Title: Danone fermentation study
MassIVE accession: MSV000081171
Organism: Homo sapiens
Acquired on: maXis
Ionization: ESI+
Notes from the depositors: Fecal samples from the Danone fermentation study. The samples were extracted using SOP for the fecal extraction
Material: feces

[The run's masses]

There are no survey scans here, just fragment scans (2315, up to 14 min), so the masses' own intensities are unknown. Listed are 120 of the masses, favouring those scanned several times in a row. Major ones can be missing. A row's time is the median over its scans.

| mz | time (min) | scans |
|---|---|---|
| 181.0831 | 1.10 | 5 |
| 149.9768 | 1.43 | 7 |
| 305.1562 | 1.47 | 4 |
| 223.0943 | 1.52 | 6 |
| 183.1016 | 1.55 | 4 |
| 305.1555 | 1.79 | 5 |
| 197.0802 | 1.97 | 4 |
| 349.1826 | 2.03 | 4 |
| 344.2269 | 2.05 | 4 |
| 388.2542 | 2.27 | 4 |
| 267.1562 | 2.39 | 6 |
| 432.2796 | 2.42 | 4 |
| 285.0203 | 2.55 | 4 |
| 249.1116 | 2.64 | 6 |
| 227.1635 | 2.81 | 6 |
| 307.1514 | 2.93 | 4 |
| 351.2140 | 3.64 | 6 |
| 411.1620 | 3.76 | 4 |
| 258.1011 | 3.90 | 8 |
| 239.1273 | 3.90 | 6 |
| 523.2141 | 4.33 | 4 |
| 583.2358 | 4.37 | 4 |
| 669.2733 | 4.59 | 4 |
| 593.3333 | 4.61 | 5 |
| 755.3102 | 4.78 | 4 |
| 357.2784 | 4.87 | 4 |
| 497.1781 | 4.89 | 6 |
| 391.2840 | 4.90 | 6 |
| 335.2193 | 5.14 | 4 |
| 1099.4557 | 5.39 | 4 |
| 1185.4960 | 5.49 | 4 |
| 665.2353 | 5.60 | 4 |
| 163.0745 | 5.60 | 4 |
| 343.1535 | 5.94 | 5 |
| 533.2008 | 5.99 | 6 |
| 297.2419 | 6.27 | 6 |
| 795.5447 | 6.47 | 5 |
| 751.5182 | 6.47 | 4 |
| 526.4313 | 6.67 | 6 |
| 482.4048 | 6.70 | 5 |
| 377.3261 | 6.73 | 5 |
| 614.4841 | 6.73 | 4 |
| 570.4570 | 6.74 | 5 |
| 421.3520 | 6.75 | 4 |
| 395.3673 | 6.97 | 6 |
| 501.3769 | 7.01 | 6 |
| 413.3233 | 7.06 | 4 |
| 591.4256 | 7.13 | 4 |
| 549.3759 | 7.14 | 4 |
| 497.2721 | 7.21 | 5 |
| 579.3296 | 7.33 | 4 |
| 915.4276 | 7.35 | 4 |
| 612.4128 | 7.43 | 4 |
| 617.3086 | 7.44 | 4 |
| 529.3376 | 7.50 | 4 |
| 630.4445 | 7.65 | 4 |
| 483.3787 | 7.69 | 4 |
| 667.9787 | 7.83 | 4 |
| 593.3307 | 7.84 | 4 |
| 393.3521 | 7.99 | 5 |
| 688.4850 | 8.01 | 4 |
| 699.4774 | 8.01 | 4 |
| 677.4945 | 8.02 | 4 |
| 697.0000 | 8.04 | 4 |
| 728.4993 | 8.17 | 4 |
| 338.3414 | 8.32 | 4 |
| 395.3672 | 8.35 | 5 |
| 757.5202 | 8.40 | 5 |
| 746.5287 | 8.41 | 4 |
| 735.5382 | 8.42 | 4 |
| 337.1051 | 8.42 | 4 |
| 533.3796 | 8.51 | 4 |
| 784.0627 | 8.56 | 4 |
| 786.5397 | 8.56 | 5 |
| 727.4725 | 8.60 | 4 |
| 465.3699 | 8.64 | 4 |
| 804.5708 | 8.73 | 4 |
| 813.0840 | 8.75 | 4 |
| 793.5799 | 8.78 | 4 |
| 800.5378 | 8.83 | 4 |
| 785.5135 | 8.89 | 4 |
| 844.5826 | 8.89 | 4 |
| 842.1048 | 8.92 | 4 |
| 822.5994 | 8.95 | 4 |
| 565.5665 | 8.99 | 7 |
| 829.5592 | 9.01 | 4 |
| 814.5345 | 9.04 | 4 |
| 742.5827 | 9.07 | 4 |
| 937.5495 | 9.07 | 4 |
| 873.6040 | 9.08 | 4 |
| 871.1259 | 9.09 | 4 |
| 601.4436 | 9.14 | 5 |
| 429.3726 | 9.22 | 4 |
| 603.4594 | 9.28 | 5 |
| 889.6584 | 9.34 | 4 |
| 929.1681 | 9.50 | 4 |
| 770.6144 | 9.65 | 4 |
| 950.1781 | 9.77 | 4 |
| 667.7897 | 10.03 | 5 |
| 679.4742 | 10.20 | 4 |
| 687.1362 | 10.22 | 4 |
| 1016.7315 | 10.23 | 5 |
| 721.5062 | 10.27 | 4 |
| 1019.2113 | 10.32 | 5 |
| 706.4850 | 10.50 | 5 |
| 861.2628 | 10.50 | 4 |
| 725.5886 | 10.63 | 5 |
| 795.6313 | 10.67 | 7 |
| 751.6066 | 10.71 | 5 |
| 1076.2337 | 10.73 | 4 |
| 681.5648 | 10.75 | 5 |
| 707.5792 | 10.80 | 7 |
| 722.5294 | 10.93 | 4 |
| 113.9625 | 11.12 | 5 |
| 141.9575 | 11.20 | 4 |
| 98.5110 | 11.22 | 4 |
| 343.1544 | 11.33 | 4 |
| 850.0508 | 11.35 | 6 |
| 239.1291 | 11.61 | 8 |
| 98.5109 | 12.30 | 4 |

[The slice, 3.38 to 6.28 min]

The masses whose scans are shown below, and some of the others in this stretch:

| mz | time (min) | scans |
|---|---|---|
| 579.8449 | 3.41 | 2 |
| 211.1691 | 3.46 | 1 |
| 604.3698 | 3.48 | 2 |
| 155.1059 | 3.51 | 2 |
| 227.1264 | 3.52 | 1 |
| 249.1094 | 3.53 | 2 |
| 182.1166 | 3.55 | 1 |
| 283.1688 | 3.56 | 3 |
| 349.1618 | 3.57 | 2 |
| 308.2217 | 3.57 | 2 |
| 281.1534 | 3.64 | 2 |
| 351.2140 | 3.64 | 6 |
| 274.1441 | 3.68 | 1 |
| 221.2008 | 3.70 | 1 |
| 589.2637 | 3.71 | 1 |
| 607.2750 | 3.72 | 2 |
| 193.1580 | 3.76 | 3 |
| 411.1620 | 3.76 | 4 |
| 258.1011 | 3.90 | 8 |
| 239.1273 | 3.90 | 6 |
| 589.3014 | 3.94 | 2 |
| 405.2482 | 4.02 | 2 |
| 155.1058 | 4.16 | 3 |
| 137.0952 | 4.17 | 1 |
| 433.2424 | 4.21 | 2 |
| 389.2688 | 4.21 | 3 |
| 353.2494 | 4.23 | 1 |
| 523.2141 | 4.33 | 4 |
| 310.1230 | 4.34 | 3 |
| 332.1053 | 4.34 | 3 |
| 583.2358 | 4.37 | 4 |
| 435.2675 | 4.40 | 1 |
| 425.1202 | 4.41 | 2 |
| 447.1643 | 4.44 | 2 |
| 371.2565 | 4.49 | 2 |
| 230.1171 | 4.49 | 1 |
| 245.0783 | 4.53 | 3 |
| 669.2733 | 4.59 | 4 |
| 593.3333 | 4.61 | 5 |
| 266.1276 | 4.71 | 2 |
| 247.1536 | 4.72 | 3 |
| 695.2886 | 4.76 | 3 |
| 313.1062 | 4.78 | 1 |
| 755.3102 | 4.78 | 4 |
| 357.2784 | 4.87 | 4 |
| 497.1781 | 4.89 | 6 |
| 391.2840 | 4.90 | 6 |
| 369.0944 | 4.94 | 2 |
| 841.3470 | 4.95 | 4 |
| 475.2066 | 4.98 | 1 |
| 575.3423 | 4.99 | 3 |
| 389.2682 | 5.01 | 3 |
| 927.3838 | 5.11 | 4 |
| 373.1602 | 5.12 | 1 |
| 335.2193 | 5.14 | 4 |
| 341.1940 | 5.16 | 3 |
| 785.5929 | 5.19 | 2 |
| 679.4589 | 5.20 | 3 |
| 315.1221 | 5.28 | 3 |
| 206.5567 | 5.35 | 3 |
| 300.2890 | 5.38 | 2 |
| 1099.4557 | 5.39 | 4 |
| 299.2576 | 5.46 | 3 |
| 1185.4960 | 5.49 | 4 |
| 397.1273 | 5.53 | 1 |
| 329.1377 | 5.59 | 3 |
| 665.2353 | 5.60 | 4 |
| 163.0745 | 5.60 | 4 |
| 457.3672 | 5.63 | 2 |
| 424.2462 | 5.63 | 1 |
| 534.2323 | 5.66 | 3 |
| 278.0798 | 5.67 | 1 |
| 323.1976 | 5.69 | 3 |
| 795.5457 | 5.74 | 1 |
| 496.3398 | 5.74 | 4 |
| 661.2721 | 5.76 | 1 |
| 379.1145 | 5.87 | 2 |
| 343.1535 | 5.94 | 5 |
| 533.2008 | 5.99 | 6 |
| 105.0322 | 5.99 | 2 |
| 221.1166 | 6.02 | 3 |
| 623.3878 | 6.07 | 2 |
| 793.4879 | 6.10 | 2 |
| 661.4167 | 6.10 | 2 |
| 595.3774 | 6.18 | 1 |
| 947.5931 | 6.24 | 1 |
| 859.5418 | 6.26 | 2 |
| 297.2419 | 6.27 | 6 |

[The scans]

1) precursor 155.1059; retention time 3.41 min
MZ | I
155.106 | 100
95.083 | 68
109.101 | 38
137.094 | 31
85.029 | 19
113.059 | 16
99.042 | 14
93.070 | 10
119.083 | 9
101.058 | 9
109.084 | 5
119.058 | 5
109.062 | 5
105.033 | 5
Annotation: The ion is C9H15O2+. A better scan would help confirm this.

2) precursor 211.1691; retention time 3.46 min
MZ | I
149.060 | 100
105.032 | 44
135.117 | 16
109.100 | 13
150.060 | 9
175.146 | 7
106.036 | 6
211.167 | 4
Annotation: The ion is C13H23O2+. A better scan would help confirm this. Some main peaks are unassigned, so the spectrum may be mixed.

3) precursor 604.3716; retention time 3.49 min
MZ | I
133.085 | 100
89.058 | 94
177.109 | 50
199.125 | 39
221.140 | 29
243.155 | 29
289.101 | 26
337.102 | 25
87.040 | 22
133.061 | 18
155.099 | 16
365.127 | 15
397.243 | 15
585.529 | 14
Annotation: Ion formula probably C30H54NO11+. A better scan would help confirm this. Some main peaks are unassigned, so the spectrum may be mixed.

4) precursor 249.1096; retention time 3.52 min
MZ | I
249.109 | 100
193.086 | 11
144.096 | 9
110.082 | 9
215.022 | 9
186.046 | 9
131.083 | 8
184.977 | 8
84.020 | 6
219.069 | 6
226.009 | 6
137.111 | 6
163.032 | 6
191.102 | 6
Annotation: Ion formula probably C12H18NaO4+. A better scan would help confirm this.

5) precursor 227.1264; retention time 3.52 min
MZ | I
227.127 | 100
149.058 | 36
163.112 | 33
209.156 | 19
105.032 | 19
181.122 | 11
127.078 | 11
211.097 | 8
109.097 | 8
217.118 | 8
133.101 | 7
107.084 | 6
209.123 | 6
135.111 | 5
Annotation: The ion is C12H19O4+. A better scan would help confirm this.

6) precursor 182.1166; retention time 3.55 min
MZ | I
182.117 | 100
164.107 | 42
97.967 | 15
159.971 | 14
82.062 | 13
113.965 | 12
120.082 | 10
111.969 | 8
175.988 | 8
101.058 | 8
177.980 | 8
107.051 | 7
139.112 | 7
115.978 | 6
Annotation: Likely formula C10H15NO2 ([M+H]+, ion C10H16NO2+).

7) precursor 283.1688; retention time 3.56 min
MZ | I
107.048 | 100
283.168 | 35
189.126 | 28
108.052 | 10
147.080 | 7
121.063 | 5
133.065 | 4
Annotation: The ion is C19H23O2+. A better scan would help confirm this.

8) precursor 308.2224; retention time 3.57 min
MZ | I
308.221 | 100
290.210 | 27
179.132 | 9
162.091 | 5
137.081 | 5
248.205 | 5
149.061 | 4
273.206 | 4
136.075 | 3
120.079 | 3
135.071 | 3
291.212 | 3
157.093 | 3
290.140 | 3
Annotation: Likely O=C(O)CC1(CN2CC3(CCCCC3)CC2=O)CCCCC1 (C18H29NO3, [M+H]+).

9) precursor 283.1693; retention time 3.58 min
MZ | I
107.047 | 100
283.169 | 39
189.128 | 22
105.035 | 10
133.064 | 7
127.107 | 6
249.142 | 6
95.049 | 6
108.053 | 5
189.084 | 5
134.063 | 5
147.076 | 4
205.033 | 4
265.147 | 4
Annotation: Ion formula probably C19H23O2+. Some main peaks are unassigned, so the spectrum may be mixed.

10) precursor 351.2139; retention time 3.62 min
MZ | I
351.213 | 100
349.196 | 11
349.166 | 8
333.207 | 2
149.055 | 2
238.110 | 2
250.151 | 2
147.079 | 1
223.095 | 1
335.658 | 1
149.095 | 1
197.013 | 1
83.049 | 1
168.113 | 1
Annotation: Ion formula probably C20H31O5+. A better scan would help confirm this.

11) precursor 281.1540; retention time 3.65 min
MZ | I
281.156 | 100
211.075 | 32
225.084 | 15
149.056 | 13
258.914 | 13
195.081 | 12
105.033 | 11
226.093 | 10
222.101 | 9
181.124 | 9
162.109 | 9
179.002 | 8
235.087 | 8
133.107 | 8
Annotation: No formula scored well. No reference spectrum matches.

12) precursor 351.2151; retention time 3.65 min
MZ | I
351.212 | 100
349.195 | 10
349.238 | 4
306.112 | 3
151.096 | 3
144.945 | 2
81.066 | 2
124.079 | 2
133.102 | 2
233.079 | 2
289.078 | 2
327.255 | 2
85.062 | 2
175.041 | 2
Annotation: No formula scored well. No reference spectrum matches.

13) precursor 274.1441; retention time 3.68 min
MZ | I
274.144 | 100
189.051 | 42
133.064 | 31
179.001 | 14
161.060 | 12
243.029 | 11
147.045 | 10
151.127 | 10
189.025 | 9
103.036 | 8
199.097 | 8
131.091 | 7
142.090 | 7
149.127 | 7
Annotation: The ion is C16H20NO3+. A better scan would help confirm this.

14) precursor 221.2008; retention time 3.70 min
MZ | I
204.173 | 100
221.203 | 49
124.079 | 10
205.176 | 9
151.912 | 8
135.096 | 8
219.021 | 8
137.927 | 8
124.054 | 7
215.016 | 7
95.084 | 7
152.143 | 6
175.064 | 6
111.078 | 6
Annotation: Likely formula C14H24N2 ([M+H]+, ion C14H25N2+). Confidence 0.81.
Peak assignments:
  152.143 C10H18N+ (loss of C4H7N)
  204.173 C14H22N+ (loss of NH3)
  221.203 C14H25N2+ precursor

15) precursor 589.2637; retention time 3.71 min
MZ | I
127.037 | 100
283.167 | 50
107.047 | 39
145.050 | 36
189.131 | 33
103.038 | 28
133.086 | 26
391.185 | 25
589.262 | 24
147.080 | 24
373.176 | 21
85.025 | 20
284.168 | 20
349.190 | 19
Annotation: The ion is C31H41O11+. A better scan would help confirm this. Some main peaks are unassigned, so the spectrum may be mixed.

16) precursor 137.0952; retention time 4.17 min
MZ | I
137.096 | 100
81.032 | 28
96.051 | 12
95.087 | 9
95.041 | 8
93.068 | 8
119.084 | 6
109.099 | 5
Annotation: Ion formula probably C9H13O+. A better scan would help confirm this.

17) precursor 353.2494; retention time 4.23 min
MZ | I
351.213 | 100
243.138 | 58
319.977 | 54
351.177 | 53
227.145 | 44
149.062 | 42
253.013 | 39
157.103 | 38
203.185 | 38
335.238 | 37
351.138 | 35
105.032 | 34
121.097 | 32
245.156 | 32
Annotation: Neutral losses: H2O to 335.238. No formula scored well. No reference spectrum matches.

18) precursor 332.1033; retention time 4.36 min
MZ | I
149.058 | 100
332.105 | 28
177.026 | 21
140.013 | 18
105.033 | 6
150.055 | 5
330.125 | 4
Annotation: Likely formula C16H17N3O3S ([M+H]+, ion C16H18N3O3S+). A better scan would help confirm this. Confidence 0.74.
Peak assignments:
  105.033 C7H5O+
  149.058 C7H7N3O+•
  150.055 C8H8NO2+
  332.105 C16H18N3O3S+ precursor

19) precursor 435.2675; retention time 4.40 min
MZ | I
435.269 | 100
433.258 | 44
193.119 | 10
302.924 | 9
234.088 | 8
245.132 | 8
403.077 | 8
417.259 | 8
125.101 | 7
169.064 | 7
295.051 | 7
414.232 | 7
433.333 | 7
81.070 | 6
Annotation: By mass alone: 81.070 C6H9+. No formula scored well. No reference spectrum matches.

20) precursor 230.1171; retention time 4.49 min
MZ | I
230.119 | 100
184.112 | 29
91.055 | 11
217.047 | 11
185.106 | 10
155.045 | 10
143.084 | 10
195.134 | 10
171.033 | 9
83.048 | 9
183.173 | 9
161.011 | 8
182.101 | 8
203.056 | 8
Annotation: Neutral losses: CH2O2 to 184.112. No formula scored well. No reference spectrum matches.

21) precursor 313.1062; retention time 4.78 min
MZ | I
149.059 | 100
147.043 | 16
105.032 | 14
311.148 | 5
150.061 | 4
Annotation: Likely formula C18H16O5 ([M+H]+, ion C18H17O5+). Confidence 0.84.
Peak assignments:
  147.043 C9H7O2+
  149.059 C9H9O2+

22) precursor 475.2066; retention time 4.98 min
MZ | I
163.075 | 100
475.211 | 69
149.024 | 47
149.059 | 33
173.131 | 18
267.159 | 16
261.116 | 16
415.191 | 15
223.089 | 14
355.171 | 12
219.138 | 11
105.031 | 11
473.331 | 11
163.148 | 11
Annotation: By mass alone: 173.131 C13H17+, 163.148 C12H19+. No formula scored well. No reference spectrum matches.

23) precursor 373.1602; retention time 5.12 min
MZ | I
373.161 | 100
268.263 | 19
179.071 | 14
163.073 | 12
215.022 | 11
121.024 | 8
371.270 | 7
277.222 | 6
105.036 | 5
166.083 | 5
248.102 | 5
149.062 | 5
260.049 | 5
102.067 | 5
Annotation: Ion formula probably C19H26NaO6+. A better scan would help confirm this.

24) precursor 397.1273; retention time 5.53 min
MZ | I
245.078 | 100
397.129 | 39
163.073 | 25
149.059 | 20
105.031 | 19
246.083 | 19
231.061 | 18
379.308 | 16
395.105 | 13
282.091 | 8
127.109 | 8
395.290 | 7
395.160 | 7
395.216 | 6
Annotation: Ion formula probably C20H22NaO7+. A better scan would help confirm this. Confidence 0.78.
Peak assignments:
  105.031 C5H6NaO+
  149.059 C9H9O2+
  163.073 C8H12NaO2+
  231.061 C11H12NaO4+
  245.078 C12H14NaO4+
  397.129 C20H22NaO7+ precursor

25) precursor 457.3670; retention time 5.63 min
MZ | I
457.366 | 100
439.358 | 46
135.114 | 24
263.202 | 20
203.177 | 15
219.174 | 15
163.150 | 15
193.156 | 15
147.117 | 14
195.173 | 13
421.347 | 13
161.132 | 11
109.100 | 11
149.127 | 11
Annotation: The ion is C30H49O3+. A better scan would help confirm this.

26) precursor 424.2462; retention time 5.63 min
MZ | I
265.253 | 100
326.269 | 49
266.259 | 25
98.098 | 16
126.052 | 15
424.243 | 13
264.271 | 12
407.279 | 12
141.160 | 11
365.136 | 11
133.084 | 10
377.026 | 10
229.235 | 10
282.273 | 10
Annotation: Ion formula probably C19H39NO7P+. A better scan would help confirm this. Confidence 0.73.
Peak assignments:
  265.253 C18H33O+
  326.269 C19H36NO3+ (loss of H3PO4)
  424.243 C19H39NO7P+ precursor
Possible structures for C19H38NO7P [M+H]+ (probability):
  2-(hexadecanoylamino)-3-phosphonooxypropanoic acid, CCCCCCCCCCCCCCCC(=O)NC(COP(=O)(O)O)C(=O)O, p=0.24
  [(2S)-2-(dodecanoylamino)-3-phosphonooxypropyl] butanoate, CCCCCCCCCCCC(=O)NC(COC(=O)CCC)COP(=O)(O)O, p=0.05
  other, p=0.71

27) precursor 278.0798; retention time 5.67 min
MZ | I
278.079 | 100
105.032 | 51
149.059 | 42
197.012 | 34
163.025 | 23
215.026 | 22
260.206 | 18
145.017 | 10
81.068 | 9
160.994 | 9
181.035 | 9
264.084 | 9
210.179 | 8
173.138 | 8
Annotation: No formula scored well. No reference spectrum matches.

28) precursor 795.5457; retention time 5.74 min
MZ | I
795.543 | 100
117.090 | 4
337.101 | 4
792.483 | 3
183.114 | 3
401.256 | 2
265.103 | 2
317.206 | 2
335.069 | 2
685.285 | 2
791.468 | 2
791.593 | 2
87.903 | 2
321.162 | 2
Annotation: Ion formula probably C39H80NaO14+. Another ion of the same compound would help confirm this.

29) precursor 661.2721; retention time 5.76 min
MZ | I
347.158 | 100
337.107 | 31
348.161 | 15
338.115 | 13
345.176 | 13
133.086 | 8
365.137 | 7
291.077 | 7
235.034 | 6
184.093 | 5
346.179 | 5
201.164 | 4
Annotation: By mass alone: 133.086 C6H13O3+. Formula candidates: C34H42N2NaO10+, score 0.11. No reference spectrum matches.

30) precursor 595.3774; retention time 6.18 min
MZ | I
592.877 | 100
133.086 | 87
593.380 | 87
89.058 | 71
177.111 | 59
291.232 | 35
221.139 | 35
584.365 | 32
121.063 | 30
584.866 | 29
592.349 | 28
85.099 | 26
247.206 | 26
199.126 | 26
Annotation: Likely formula C31H56O9 ([M+Na]+, ion C31H56NaO9+).

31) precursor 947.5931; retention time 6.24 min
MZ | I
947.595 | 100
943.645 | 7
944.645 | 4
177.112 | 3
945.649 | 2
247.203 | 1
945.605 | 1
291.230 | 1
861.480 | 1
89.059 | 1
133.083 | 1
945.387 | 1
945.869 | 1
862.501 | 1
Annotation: By mass alone: 89.059 C4H9O2+. No formula scored well. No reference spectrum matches.

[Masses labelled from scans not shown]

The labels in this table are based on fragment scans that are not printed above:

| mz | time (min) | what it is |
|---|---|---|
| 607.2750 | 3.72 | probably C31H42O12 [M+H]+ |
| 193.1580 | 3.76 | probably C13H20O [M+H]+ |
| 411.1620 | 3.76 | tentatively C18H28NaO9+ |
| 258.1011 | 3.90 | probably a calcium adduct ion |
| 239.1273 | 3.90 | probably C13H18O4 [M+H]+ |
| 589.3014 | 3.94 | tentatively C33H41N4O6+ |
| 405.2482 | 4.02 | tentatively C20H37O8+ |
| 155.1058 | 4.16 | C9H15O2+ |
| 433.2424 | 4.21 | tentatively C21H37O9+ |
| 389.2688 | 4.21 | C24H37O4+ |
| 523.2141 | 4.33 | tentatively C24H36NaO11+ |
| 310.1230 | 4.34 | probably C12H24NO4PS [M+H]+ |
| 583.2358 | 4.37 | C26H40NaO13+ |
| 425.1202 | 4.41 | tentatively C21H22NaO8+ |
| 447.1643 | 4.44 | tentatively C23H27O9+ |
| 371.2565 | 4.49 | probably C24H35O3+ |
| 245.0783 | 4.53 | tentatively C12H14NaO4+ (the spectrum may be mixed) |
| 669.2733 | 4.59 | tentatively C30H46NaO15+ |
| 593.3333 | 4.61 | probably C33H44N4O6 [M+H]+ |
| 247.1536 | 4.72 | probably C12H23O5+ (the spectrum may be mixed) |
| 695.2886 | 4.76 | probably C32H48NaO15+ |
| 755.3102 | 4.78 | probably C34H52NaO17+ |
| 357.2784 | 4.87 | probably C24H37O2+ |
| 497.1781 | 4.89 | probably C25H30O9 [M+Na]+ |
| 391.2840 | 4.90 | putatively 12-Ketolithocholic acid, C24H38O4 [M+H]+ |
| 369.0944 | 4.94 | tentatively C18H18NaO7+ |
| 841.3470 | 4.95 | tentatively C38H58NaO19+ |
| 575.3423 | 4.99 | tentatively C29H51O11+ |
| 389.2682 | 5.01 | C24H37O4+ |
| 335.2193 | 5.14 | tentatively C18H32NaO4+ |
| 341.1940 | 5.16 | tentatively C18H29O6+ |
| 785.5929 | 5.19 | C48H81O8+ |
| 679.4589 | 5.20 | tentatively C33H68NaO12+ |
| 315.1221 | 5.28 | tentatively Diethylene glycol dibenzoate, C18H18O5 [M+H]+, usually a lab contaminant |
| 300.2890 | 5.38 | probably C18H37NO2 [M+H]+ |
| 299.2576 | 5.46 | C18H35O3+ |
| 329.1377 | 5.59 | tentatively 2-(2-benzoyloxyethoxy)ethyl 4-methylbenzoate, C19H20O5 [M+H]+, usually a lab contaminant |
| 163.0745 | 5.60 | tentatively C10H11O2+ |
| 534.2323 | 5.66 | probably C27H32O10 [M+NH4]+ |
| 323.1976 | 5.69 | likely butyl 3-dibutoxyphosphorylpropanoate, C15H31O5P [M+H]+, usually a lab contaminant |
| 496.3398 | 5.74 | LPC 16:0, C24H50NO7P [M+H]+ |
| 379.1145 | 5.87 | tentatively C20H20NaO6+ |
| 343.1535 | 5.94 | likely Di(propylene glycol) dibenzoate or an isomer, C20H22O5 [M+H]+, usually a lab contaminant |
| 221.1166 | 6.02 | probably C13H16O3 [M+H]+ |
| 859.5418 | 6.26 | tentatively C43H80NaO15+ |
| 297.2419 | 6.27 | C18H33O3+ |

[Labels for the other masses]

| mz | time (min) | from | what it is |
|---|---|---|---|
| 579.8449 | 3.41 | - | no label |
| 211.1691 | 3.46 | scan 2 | probably C13H23O2+ (the spectrum may be mixed) |
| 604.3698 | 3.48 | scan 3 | tentatively C30H54NO11+ (the spectrum may be mixed), in a PEG-type series, so probably a contaminant |
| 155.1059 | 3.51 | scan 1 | probably C9H15O2+ |
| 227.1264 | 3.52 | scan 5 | probably C12H19O4+ |
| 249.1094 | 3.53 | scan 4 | tentatively C12H18NaO4+ |
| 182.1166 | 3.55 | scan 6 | probably C10H15NO2 [M+H]+ |
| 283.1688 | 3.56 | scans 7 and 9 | probably C19H23O2+ |
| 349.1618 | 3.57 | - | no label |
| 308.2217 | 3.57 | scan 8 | likely O=C(O)CC1(CN2CC3(CCCCC3)CC2=O)CCCCC1, C18H29NO3 [M+H]+ |
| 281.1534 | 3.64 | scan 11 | no label |
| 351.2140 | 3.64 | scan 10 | tentatively C20H31O5+ |
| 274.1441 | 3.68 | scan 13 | probably C16H20NO3+ |
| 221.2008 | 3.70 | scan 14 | probably C14H24N2 [M+H]+ |
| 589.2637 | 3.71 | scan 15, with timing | probably [M+H-H2O]+ of the molecule that gives 607.2750 (C31H42O12) |
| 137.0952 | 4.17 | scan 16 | tentatively C9H13O+ |
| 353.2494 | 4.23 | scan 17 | no label |
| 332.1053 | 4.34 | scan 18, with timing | probably C16H17N3O3S [M+H]+, though it may just be [M+Na]+ of the molecule that gives 310.1230 (C12H24NO4PS) |
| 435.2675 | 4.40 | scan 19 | no label |
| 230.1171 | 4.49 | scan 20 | no label |
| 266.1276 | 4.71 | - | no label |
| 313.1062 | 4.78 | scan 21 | probably C18H16O5 [M+H]+ |
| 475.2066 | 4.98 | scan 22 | no label |
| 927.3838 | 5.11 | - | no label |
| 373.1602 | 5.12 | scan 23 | tentatively C19H26NaO6+ |
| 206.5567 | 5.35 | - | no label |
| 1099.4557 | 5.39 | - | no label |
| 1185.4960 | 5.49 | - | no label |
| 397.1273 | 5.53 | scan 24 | tentatively C20H22NaO7+ |
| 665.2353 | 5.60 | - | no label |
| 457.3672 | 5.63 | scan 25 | probably C30H49O3+ |
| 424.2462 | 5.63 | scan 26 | tentatively C19H39NO7P+ |
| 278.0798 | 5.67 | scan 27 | no label |
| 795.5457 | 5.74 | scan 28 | tentatively C39H80NaO14+ |
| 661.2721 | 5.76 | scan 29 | no label |
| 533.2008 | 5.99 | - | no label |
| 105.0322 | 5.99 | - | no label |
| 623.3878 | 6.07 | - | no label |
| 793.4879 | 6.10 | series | likely an ethoxylated polymer, one of a series with steps of C2H4O |
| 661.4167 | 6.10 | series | likely an ethoxylated polymer, one of a series with steps of C2H4O |
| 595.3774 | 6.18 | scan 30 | probably C31H56O9 [M+Na]+, in a PEG-type series, so probably a contaminant |
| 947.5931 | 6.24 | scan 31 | no label |

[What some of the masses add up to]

- At 3.72 min, 2 masses probably come from one molecule, C31H42O12: 607.2750 [M+H]+ and 589.2637 [M+H-H2O]+.